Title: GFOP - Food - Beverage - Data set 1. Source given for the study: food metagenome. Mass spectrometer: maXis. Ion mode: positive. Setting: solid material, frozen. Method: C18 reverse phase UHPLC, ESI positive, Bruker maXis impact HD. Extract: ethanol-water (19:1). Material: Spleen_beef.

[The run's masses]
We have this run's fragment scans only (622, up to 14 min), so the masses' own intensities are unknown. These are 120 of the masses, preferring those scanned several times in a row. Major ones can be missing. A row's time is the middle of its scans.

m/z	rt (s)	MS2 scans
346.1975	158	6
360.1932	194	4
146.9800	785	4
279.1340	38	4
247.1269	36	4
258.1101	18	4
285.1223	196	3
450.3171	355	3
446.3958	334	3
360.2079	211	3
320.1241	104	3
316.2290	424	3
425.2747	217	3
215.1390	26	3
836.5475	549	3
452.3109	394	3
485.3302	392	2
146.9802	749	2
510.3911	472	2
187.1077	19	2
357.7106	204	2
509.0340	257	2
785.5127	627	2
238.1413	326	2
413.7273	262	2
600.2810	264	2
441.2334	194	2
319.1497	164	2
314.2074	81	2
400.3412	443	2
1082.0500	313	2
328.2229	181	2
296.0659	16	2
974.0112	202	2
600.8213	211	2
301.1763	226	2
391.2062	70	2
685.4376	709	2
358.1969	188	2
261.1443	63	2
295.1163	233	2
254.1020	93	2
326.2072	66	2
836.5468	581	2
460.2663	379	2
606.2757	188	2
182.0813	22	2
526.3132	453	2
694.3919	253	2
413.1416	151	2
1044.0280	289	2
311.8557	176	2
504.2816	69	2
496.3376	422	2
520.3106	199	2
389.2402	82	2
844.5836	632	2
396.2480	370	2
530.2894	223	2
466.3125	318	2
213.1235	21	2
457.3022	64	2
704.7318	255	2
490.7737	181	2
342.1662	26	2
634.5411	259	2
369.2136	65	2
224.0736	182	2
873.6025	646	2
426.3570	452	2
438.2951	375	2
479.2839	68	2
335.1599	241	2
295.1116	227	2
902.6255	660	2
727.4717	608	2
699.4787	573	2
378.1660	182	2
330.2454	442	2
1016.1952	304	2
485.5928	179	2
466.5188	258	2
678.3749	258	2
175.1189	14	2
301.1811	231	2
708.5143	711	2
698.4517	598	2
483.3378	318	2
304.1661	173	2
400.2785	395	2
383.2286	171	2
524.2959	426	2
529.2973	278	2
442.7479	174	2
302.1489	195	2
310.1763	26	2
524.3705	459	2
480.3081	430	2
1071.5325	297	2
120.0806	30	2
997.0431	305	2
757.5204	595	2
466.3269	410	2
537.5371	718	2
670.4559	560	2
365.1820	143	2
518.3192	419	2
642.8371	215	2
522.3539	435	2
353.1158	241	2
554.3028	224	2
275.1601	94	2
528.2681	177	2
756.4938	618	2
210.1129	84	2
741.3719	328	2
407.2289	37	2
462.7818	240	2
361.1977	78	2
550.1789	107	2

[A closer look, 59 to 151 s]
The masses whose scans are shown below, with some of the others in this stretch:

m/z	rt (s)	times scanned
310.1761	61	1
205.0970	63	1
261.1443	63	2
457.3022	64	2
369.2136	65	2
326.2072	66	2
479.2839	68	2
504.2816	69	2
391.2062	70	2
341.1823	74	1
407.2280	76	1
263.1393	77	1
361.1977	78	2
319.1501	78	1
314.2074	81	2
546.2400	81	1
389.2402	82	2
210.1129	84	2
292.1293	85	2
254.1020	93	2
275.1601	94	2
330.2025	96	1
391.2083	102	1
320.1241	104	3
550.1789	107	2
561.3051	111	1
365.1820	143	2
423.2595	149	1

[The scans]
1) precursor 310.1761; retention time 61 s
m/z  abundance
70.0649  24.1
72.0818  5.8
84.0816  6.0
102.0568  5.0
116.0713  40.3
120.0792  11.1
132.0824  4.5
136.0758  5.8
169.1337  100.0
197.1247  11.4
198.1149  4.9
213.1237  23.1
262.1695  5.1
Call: Likely formula C15H23N3O4 ([M+H]+, ion C15H24N3O4+). Estimated probability 0.88.
Chance of each structure:
- Pro-Pro-Pro, O=C(O)C1CCCN1C(=O)C1CCCN1C(=O)C1CCCN1 as [M+H]+ (0.28)
- CC(C)C(N)C(=O)N1CCCC1C(=O)N1CCC(O)C1C(=O)O as [M+H-H2O]+ (in silico) (0.03)
- none of these (0.69)
Peak formulas, by exact mass:
- 70.0649 C4H8N+
- 72.0818 C4H10N+
- 84.0816 C5H10N+
- 116.0713 C5H10NO2+
- 120.0792 C8H10N+
- 136.0758 C8H10NO+
- 169.1337 C9H17N2O+
- 213.1237 C10H17N2O3+ (C5H7NO lost)

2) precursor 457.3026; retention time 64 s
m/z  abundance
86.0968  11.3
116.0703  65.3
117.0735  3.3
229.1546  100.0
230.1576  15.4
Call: The ion is C22H41N4O6+. Estimated probability 0.98.
Peak formulas, by exact mass:
- 86.0968 C5H12N+
- 116.0703 C5H10NO2+
- 229.1546 C11H21N2O3+

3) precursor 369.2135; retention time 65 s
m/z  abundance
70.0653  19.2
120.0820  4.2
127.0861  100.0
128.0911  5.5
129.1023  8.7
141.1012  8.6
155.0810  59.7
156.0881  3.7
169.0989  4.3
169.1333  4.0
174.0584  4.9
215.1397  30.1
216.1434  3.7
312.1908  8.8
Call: Likely formula C17H28N4O5 ([M+H]+, ion C17H29N4O5+). Estimated probability 0.94.
Chance of each structure for C17H28N4O5 [M+H]+:
- CC(C)C(NC(=O)C1CCCN1C(=O)C1CCCN1C(=O)CN)C(=O)O (in silico) (0.22)
- none of these (0.78)
Peak formulas, by exact mass:
- 70.0653 C4H8N+
- 120.0820 C8H10N+
- 127.0861 C6H11N2O+
- 129.1023 C6H13N2O+
- 141.1012 C7H13N2O+
- 155.0810 C7H11N2O2+
- 169.1333 C9H17N2O+
- 215.1397 C10H19N2O3+
- 312.1908 C15H26N3O4+ (C2H3NO lost)

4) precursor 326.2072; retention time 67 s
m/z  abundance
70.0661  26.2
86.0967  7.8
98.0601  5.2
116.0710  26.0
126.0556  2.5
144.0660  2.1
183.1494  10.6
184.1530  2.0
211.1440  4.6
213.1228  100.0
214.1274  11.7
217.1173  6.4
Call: [M+H]+ of C16H27N3O4; a weak lead is Ile-Pro-Pro, CCC(C)C(N)C(=O)N1CCCC1C(=O)N1CCCC1C(=O)O or something close to it. Estimated probability 0.52.
Chance of each structure for C16H27N3O4 [M+H]+:
- Ile-Pro-Pro, CCC(C)C(N)C(=O)N1CCCC1C(=O)N1CCCC1C(=O)O (0.34)
- Leu-Pro-Pro, CC(C)CC(N)C(=O)N1CCCC1C(=O)N1CCCC1C(=O)O (0.30)
- none of these (0.36)
Peak formulas, by exact mass:
- 70.0661 C4H8N+
- 86.0967 C5H12N+
- 98.0601 C5H8NO+
- 116.0710 C5H10NO2+
- 183.1494 C10H19N2O+
- 211.1440 C11H19N2O2+
- 213.1228 C10H17N2O3+
- 217.1173 C9H17N2O4+

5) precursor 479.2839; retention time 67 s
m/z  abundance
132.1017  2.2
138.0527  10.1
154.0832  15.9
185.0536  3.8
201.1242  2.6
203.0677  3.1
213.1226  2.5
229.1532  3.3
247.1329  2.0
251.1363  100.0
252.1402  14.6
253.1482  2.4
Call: The ion is C22H40N4NaO6+. Estimated probability 0.97.
Peak formulas, by exact mass:
- 138.0527 C5H9NNaO2+

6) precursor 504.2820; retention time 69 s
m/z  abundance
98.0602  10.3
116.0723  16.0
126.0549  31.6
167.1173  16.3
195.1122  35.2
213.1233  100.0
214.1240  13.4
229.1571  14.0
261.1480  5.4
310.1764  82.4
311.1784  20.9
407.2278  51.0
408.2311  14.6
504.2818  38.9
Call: [M+H]+ of C25H37N5O6; probably O=C(O)C1CCCN1C(=O)C1CCCN1C(=O)C1CCCN1C(=O)C1CCCN1C(=O)C1CCCN1 or a near isomer. Estimated probability 0.76.
Peak formulas, by exact mass:
- 98.0602 C5H8NO+
- 126.0549 C6H8NO2+
- 167.1173 C9H15N2O+
- 195.1122 C10H15N2O2+
- 213.1233 C10H17N2O3+
- 229.1571 C16H21O+
- 261.1480 C16H21O3+
- 310.1764 C15H24N3O4+
- 407.2278 C20H31N4O5+ (C5H7NO lost)
- 504.2818 C25H38N5O6+ (precursor)

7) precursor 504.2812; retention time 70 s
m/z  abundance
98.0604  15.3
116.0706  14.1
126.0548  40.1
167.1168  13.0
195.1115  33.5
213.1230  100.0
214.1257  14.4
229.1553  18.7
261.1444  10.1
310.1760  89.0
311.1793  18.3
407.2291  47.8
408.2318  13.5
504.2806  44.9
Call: [M+H]+ of C25H37N5O6; probably O=C(O)C1CCCN1C(=O)C1CCCN1C(=O)C1CCCN1C(=O)C1CCCN1C(=O)C1CCCN1 or a near isomer. Estimated probability 0.76.
Peak formulas, by exact mass:
- 98.0604 C5H8NO+
- 116.0706 C5H10NO2+
- 126.0548 C6H8NO2+
- 167.1168 C9H15N2O+
- 195.1115 C10H15N2O2+
- 213.1230 C10H17N2O3+
- 229.1553 C11H21N2O3+
- 261.1444 C11H21N2O5+
- 310.1760 C15H24N3O4+
- 407.2291 C20H31N4O5+ (C5H7NO lost)
- 504.2806 C25H38N5O6+ (precursor)

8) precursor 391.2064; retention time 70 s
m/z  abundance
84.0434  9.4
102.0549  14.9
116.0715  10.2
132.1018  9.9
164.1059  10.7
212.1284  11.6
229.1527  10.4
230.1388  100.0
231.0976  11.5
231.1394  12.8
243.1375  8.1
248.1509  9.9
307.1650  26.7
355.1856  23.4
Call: Likely formula C17H30N2O8 ([M+H]+, ion C17H31N2O8+). Estimated probability 0.85. Likely class: Carboxylic acids and derivatives.
Chance of each structure for C17H30N2O8 [M+H]+:
- CC(C)CC(NCC(=O)C(O)C(O)C(O)CO)C(=O)N1CCCC1C(=O)O (in silico) (0.15)
- none of these (0.85)
Peak formulas, by exact mass:
- 84.0434 C4H6NO+
- 102.0549 C4H8NO2+
- 116.0715 C5H10NO2+
- 132.1018 C6H14NO2+
- 164.1059 C10H14NO+
- 212.1284 C11H18NO3+
- 229.1527 C11H21N2O3+
- 230.1388 C11H20NO4+
- 231.0976 C9H15N2O5+
- 243.1375 C16H19O2+
- 307.1650 C16H23N2O4+
- 355.1856 C17H27N2O6+ (2 H2O lost)

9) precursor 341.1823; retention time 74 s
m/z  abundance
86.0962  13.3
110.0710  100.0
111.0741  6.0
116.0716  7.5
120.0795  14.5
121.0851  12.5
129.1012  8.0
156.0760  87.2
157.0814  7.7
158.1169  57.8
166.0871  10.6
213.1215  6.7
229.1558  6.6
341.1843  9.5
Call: Fragments with one fitting formula: 121.0851 C5H13O3+, 116.0716 C5H10NO2+, 86.0962 C5H12N+. Ranked ion formulas (unconfirmed): C15H25N4O5+, score 0.13.

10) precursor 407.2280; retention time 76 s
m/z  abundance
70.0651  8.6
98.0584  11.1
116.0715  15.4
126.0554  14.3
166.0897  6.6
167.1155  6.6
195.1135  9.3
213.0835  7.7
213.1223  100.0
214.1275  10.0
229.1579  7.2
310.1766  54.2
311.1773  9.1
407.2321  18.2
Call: Likely formula C20H30N4O5 ([M+H]+, ion C20H31N4O5+). Estimated probability 0.98.
Chance of each structure for C20H30N4O5 [M+H]+:
- O=C(O)C1CCCN1C(=O)C1CCCN1C(=O)C1CCCN1C(=O)C1CCCN1 (in silico) (0.22)
- O=C(OC(=O)C1CCCN1C(=O)C1CCCN1)C1CCCN1C(=O)C1CCCN1 (0.04)
- none of these (0.74)
Peak formulas, by exact mass:
- 70.0651 C4H8N+
- 116.0715 C5H10NO2+
- 126.0554 C6H8NO2+
- 195.1135 C10H15N2O2+
- 213.1223 C10H17N2O3+
- 229.1579 C16H21O+
- 310.1766 C15H24N3O4+ (C5H7NO lost)
- 407.2321 C20H31N4O5+ (precursor)

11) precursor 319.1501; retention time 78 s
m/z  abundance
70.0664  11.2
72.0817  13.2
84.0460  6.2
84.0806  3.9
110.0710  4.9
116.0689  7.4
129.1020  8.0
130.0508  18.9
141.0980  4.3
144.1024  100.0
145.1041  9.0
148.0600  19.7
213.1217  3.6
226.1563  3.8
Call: Level 3: related to the [M+H]+ ion of Leu-Glu, CC(C)CC(N)C(=O)NC(CCC(=O)O)C(=O)O, with +C2H2O2 (+58.0055 Da). Likely C13H22N2O7, observed as [M+H]+. Treat the relationship as a lead only.
Peak formulas, by exact mass:
- 70.0664 C4H8N+
- 72.0817 C4H10N+
- 84.0806 C5H10N+
- 116.0689 C5H10NO2+
- 129.1020 C6H13N2O+
- 130.0508 C5H8NO3+
- 144.1024 C7H14NO2+
- 148.0600 C5H10NO4+

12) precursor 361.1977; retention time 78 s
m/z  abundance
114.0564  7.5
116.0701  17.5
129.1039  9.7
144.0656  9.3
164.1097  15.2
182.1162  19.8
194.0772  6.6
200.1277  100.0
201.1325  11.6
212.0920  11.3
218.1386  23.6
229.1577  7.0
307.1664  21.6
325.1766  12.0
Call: The ion is C16H29N2O7+. Estimated probability 0.93.
Peak formulas, by exact mass:
- 114.0564 C5H8NO2+
- 116.0701 C5H10NO2+
- 144.0656 C6H10NO3+
- 182.1162 C10H16NO2+
- 200.1277 C10H18NO3+
- 212.0920 C10H14NO4+
- 218.1386 C10H20NO4+
- 307.1664 C16H23N2O4+ (3 H2O lost)
- 325.1766 C16H25N2O5+ (2 H2O lost)

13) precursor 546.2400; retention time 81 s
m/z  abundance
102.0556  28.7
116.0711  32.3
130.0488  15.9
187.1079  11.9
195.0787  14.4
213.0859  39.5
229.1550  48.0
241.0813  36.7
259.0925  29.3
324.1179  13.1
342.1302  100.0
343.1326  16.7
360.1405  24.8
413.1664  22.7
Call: Likely formula C22H35N5O11 ([M+H]+, ion C22H36N5O11+). Estimated probability 0.94.
Chance of each structure for C22H35N5O11 [M+H]+:
- CC(=O)NC(CO)C(=O)NC(CCC(=O)O)C(=O)NC(C(=O)NC(C)C(=O)N1CCCC1C(=O)O)C(C)O (in silico) (0.16)
- none of these (0.84)
Peak formulas, by exact mass:
- 102.0556 C4H8NO2+
- 116.0711 C5H10NO2+
- 130.0488 C5H8NO3+
- 187.1079 C8H15N2O3+
- 213.0859 C9H13N2O4+
- 229.1550 C11H21N2O3+
- 241.0813 C10H13N2O5+
- 259.0925 C10H15N2O6+
- 324.1179 C14H18N3O6+
- 413.1664 C17H25N4O8+

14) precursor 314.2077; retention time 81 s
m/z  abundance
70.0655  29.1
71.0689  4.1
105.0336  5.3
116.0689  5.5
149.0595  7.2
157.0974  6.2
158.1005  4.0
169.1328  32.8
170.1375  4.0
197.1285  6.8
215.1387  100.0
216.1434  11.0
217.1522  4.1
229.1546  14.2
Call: Likely formula C15H27N3O4 ([M+H]+, ion C15H28N3O4+). Estimated probability 0.95.
Chance of each structure for C15H27N3O4 [M+H]+:
- Val-Pro-Val, CC(C)C(N)C(=O)N1CCCC1C(=O)NC(C(=O)O)C(C)C (0.21)
- Pro-Val-Val, CC(C)C(NC(=O)C(NC(=O)C1CCCN1)C(C)C)C(=O)O (0.06)
- none of these (0.73)
Peak formulas, by exact mass:
- 70.0655 C4H8N+
- 105.0336 C7H5O+
- 116.0689 C5H10NO2+
- 149.0595 C9H9O2+
- 157.0974 C7H13N2O2+
- 169.1328 C9H17N2O+
- 197.1285 C10H17N2O2+
- 215.1387 C10H19N2O3+ (C5H9NO lost)
- 217.1522 C10H21N2O3+ (C5H7NO lost)
- 229.1546 C11H21N2O3+ (C4H7NO lost)

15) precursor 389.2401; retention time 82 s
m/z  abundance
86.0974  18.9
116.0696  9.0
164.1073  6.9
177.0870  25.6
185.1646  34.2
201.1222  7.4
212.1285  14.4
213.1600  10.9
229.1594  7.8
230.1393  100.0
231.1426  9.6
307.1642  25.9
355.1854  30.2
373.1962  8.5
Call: Fragments with one fitting formula: 116.0696 C5H10NO2+, 86.0974 C5H12N+. Commonly read as 86.0974 (leucine or isoleucine immonium), though other structures fit.

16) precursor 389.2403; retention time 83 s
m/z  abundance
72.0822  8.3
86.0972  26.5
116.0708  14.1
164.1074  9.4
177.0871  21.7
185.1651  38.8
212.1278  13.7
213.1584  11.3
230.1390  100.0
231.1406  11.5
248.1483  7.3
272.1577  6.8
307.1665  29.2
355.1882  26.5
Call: Fragments with one fitting formula: 116.0708 C5H10NO2+, 86.0972 C5H12N+, 72.0822 C4H10N+. Commonly read as 86.0972 (leucine or isoleucine immonium), though other structures fit.

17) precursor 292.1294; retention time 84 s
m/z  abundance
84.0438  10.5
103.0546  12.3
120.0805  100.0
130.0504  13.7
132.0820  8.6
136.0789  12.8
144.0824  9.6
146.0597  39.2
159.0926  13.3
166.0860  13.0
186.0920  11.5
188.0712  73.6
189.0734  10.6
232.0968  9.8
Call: Best ion formula, uncertain: C14H18N3O4+. A better scan would help confirm this. Estimated probability 0.89.
Peak formulas, by exact mass:
- 84.0438 C4H6NO+
- 103.0546 C8H7+
- 120.0805 C8H10N+
- 130.0504 C5H8NO3+
- 132.0820 C9H10N+
- 146.0597 C9H8NO+
- 159.0926 C10H11N2+
- 166.0860 C9H12NO2+
- 186.0920 C12H12NO+
- 188.0712 C11H10NO2+
- 232.0968 C13H14NO3+ (CH4N2O lost)

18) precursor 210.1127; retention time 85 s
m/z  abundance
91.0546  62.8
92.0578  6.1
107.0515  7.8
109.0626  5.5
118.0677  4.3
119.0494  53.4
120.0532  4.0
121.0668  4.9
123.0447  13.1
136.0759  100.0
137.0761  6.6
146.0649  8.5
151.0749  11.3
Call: C11H15NO3, seen as [M+H]+; assigned to Tyrosine ethyl ester, CCOC(=O)C(N)Cc1ccc(O)cc1. Estimated probability 0.93. Likely class: Carboxylic acids and derivatives.
Chance of each structure for C11H15NO3 [M+H]+:
- Tyrosine ethyl ester, CCOC(=O)C(N)Cc1ccc(O)cc1 (0.93)
- none of these (0.07)
Peak formulas, by exact mass:
- 91.0546 C7H7+ benzyl/tropylium
- 119.0494 C8H7O+ (C3H9NO2 lost)
- 123.0447 C7H7O2+ (C4H9NO lost)
- 136.0759 C8H10NO+ tyrosine immonium
- 151.0749 C9H11O2+ (C2H5NO lost)

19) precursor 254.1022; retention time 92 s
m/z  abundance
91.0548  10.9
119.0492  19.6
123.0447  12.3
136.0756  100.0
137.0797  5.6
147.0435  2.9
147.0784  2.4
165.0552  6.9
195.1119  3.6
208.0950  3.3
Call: [M+H]+ of C12H15NO5; best candidate, uncertain: N-Lactoyl-tyrosine (N-Lac-Tyr), CC(O)C(=O)NC(Cc1ccc(O)cc1)C(=O)O. Estimated probability 0.67. Likely class: Carboxylic acids and derivatives.
Chance of each structure for C12H15NO5 [M+H]+:
- N-Lactoyl-tyrosine (N-Lac-Tyr), CC(O)C(=O)NC(Cc1ccc(O)cc1)C(=O)O (0.67)
- none of these (0.33)
Peak formulas, by exact mass:
- 91.0548 C7H7+
- 119.0492 C8H7O+
- 123.0447 C7H7O2+
- 136.0756 C8H10NO+
- 165.0552 C9H9O3+ (C3H7NO2 lost)

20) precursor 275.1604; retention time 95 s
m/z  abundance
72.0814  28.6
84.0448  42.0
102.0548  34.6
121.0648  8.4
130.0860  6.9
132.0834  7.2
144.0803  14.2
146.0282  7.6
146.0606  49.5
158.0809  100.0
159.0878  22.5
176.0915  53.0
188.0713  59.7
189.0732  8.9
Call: Likely formula C12H22N2O5 ([M+H]+, ion C12H23N2O5+). Estimated probability 0.95.
Chance of each structure for C12H22N2O5 [M+H]+:
- CCOC(=O)C(CCC(=O)O)NC(=O)C(N)C(C)C (in silico) (0.11)
- none of these (0.89)
Peak formulas, by exact mass:
- 72.0814 C4H10N+
- 84.0448 C4H6NO+
- 102.0548 C4H8NO2+
- 121.0648 C8H9O+
- 130.0860 C6H12NO2+
- 144.0803 C10H10N+
- 146.0606 C9H8NO+
- 158.0809 C7H12NO3+
- 176.0915 C7H14NO4+ (C5H9NO lost)

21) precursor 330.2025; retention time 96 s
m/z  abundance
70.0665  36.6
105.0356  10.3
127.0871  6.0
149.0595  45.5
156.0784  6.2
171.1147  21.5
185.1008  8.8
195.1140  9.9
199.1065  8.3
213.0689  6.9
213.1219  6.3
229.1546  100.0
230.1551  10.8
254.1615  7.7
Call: Fragments with one fitting formula: 70.0665 C4H8N+. Commonly read as 70.0665 (proline immonium), though other structures fit. Ranked ion formulas (unconfirmed): C15H28N3O5+, score 0.15.

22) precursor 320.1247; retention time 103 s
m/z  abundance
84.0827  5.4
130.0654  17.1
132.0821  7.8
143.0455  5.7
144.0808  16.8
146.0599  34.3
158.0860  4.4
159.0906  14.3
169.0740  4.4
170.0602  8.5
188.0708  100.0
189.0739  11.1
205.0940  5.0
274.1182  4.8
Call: [M+H]+ of C15H17N3O5; a weak lead is aspartyltryptophan, NC(CC(=O)O)C(=O)NC(Cc1c[nH]c2ccccc12)C(=O)O or something close to it. Estimated probability 0.60.
Peak formulas, by exact mass:
- 130.0654 C9H8N+
- 132.0821 C9H10N+
- 143.0455 C5H7N2O3+
- 144.0808 C10H10N+
- 146.0599 C9H8NO+
- 159.0906 C10H11N2+
- 170.0602 C11H8NO+
- 188.0708 C11H10NO2+
- 274.1182 C14H16N3O3+ (CH2O2 lost)

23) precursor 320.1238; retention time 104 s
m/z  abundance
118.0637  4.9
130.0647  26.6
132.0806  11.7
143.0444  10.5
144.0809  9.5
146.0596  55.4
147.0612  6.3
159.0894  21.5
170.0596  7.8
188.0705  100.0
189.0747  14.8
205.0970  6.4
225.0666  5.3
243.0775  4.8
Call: [M+H]+ of C15H17N3O5; a weak lead is aspartyltryptophan, NC(CC(=O)O)C(=O)NC(Cc1c[nH]c2ccccc12)C(=O)O or something close to it. Estimated probability 0.61.
Peak formulas, by exact mass:
- 118.0637 C8H8N+
- 130.0647 C9H8N+
- 132.0806 C9H10N+
- 143.0444 C5H7N2O3+
- 144.0809 C10H10N+
- 146.0596 C9H8NO+
- 170.0596 C11H8NO+
- 188.0705 C11H10NO2+
- 205.0970 C11H13N2O2+
- 225.0666 C13H9N2O2+
- 243.0775 C13H11N2O3+ (C2H7NO2 lost)

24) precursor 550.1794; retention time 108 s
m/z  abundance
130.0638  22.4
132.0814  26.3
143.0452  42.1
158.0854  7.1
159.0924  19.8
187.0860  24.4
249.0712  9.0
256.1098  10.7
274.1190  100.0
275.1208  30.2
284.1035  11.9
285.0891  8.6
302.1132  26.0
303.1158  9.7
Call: Likely formula C23H27N5O11 ([M+H]+, ion C23H28N5O11+). Estimated probability 0.91.
Chance of each structure for C23H27N5O11 [M+H]+:
- NC(CC(=O)O)C(=O)NC(Cc1c[nH]c2ccccc12)C(=O)NC(CC(=O)O)C(=O)NC(CC(=O)O)C(=O)O (in silico) (0.17)
- none of these (0.83)
Peak formulas, by exact mass:
- 130.0638 C9H8N+
- 132.0814 C9H10N+
- 143.0452 C5H7N2O3+
- 159.0924 C10H11N2+
- 187.0860 C11H11N2O+
- 274.1190 C14H16N3O3+
- 284.1035 C15H14N3O3+
- 302.1132 C15H16N3O4+

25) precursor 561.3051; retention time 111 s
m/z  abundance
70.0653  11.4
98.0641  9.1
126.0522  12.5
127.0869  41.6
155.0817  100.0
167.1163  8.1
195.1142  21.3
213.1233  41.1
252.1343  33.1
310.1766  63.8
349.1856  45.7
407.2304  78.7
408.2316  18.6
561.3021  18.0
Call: Likely formula C27H40N6O7 ([M+H]+, ion C27H41N6O7+). Estimated probability 0.98.
Chance of each structure for C27H40N6O7 [M+H]+:
- NCC(=O)N1CCCC1C(=O)N1CCCC1C(=O)N1CCCC1C(=O)N1CCCC1C(=O)N1CCCC1C(=O)O (0.47)
- O=C(NCC(=O)N1CCCC1C(=O)N1CCCC1C(=O)N1CCCC1C(=O)N1CCCC1C(=O)O)C1CCCN1 (in silico) (0.06)
- none of these (0.47)
Peak formulas, by exact mass:
- 70.0653 C4H8N+
- 127.0869 C6H11N2O+
- 155.0817 C7H11N2O2+
- 195.1142 C10H15N2O2+
- 213.1233 C10H17N2O3+
- 252.1343 C12H18N3O3+
- 561.3021 C27H41N6O7+ (precursor)

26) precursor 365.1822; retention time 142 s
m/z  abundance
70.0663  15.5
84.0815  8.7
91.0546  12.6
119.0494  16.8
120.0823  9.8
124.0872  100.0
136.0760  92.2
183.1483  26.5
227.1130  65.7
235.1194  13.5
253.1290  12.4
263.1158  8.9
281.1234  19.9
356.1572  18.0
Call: Fragments with one fitting formula: 91.0546 C7H7+, 84.0815 C5H10N+, 70.0663 C4H8N+. Commonly read as 70.0663 (proline immonium), though other structures fit.

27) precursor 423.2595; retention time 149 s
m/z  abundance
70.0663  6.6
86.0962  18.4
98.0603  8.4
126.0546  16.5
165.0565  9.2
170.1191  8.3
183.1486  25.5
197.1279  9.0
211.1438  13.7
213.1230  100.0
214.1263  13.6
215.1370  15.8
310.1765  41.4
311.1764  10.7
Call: Likely formula C21H34N4O5 ([M+H]+, ion C21H35N4O5+). Estimated probability 0.95.
Chance of each structure for C21H34N4O5 [M+H]+:
- CC(C)CC(N)C(=O)N1CCCC1C(=O)N1CCCC1C(=O)N1CCCC1C(=O)O (in silico) (0.12)
- CCC(C)C(N)C(=O)N1CCCC1C(=O)N1CCCC1C(=O)N1CCCC1C(=O)O (in silico) (0.09)
- none of these (0.79)
Peak formulas, by exact mass:
- 70.0663 C4H8N+
- 86.0962 C5H12N+
- 98.0603 C5H8NO+
- 126.0546 C6H8NO2+
- 183.1486 C10H19N2O+
- 197.1279 C10H17N2O2+
- 211.1438 C11H19N2O2+
- 213.1230 C10H17N2O3+
- 215.1370 C10H19N2O3+
- 310.1765 C15H24N3O4+
- 311.1764 C19H23N2O2+

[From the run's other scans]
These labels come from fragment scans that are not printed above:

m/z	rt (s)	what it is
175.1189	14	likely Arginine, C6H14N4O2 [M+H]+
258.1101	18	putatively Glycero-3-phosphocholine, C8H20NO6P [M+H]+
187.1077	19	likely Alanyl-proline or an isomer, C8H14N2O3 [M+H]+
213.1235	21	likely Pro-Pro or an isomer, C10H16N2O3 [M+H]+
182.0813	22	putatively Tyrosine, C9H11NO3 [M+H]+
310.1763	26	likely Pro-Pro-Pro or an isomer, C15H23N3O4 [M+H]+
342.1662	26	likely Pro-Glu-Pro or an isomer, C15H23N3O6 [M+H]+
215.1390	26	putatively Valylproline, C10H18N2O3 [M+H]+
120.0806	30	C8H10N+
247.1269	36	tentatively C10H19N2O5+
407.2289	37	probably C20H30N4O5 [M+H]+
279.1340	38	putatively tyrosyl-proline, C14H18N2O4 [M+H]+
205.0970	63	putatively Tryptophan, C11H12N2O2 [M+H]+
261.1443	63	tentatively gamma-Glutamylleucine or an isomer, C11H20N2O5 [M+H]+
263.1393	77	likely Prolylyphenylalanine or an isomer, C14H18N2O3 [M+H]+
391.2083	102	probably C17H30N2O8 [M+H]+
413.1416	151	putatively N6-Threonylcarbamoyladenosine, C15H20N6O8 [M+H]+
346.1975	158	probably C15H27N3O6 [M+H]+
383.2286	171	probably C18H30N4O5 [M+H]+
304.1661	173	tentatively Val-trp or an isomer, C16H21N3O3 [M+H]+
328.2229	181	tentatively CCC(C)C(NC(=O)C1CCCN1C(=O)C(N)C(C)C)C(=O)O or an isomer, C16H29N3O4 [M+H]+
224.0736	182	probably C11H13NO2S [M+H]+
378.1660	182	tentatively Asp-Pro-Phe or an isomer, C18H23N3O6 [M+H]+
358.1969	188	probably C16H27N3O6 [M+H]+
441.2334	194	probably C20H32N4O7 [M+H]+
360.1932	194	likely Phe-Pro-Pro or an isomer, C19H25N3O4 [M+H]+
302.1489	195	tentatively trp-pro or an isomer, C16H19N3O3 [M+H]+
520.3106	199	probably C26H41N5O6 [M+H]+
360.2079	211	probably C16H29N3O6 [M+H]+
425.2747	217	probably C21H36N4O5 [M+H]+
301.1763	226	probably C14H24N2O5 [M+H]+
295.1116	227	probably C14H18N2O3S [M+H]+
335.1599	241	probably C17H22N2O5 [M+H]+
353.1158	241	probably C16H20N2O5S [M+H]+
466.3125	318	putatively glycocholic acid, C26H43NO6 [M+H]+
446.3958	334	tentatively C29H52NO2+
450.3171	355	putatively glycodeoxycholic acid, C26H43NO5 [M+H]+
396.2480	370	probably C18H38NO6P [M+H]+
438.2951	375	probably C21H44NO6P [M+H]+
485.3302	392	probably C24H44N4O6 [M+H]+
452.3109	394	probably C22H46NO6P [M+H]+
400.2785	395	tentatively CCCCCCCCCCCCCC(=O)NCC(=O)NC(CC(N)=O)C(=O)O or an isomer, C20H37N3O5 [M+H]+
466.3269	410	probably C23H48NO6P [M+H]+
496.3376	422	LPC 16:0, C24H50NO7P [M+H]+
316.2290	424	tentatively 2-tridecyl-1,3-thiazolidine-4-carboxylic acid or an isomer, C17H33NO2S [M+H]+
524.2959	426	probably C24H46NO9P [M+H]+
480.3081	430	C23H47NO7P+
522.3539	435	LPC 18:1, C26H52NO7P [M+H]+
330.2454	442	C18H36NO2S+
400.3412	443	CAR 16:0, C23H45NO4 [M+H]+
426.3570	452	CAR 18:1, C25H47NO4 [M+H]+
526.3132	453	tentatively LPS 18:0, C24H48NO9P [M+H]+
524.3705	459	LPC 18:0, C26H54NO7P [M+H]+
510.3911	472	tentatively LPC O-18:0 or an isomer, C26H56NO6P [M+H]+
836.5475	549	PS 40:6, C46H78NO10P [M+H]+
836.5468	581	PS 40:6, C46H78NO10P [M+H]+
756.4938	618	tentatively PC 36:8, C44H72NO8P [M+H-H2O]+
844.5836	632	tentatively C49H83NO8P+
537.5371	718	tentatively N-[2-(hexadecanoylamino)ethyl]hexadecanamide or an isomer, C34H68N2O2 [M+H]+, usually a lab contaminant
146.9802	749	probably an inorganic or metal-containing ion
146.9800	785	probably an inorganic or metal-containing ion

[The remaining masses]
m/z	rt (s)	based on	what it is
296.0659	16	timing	probably [M+K]+ of the molecule that gives 258.1101 (putatively Glycero-3-phosphocholine)
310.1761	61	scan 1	probably C15H23N3O4 [M+H]+
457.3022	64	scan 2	C22H41N4O6+
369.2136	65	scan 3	probably C17H28N4O5 [M+H]+
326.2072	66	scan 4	tentatively Ile-Pro-Pro or an isomer, C16H27N3O4 [M+H]+
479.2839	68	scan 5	C22H40N4NaO6+
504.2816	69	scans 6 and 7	likely O=C(O)C1CCCN1C(=O)C1CCCN1C(=O)C1CCCN1C(=O)C1CCCN1C(=O)C1CCCN1 or an isomer, C25H37N5O6 [M+H]+
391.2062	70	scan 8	probably C17H30N2O8 [M+H]+
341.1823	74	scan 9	no label
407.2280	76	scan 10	probably C20H30N4O5 [M+H]+
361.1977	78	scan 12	C16H29N2O7+
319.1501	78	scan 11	probably C13H22N2O7 [M+H]+
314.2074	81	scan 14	probably C15H27N3O4 [M+H]+
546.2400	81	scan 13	probably C22H35N5O11 [M+H]+
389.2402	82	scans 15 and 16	no label
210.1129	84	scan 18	Tyrosine ethyl ester, C11H15NO3 [M+H]+
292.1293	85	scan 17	tentatively C14H18N3O4+
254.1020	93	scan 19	tentatively N-Lactoyl-tyrosine (N-Lac-Tyr), C12H15NO5 [M+H]+
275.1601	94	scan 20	probably C12H22N2O5 [M+H]+
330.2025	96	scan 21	no label
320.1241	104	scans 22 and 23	tentatively aspartyltryptophan or an isomer, C15H17N3O5 [M+H]+
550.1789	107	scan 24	probably C23H27N5O11 [M+H]+
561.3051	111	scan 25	probably C27H40N6O7 [M+H]+
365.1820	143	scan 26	no label
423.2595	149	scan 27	probably C21H34N4O5 [M+H]+
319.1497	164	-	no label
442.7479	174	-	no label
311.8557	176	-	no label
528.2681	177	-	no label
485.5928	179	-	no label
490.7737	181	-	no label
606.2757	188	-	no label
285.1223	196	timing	probably [M+H-NH3]+ of the molecule that gives 302.1489 (tentatively trp-pro or an isomer)
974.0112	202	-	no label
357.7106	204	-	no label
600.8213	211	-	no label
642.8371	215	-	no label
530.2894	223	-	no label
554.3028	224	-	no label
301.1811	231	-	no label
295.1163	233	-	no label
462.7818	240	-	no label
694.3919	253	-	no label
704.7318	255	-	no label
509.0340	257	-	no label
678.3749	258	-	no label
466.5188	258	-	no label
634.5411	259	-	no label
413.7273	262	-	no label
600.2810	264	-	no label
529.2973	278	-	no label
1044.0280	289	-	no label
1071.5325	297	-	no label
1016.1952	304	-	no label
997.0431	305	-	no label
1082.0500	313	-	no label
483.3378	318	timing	probably [M+NH4]+ of the molecule that gives 466.3125 (putatively glycocholic acid)
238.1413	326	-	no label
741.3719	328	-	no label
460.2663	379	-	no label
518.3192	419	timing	probably [M+Na]+ of the molecule that gives 496.3376 (LPC 16:0)
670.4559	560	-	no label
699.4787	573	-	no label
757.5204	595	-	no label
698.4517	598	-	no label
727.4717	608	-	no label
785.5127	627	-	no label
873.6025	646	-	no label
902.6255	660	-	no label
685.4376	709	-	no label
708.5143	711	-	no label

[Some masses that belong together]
- At 18 s, 2 masses probably come from one molecule, putatively Glycero-3-phosphocholine (C8H20NO6P): 258.1101 [M+H]+ and 296.0659 [M+K]+.
- At 195 s, 2 masses probably come from one molecule, tentatively trp-pro or an isomer (C16H19N3O3): 302.1489 [M+H]+ and 285.1223 [M+H-NH3]+.
- At 318 s, 2 masses probably come from one molecule, putatively glycocholic acid (C26H43NO6): 466.3125 [M+H]+ and 483.3378 [M+NH4]+.
- At 422 s, 2 masses probably come from one molecule, LPC 16:0 (C24H50NO7P): 496.3376 [M+H]+ and 518.3192 [M+Na]+.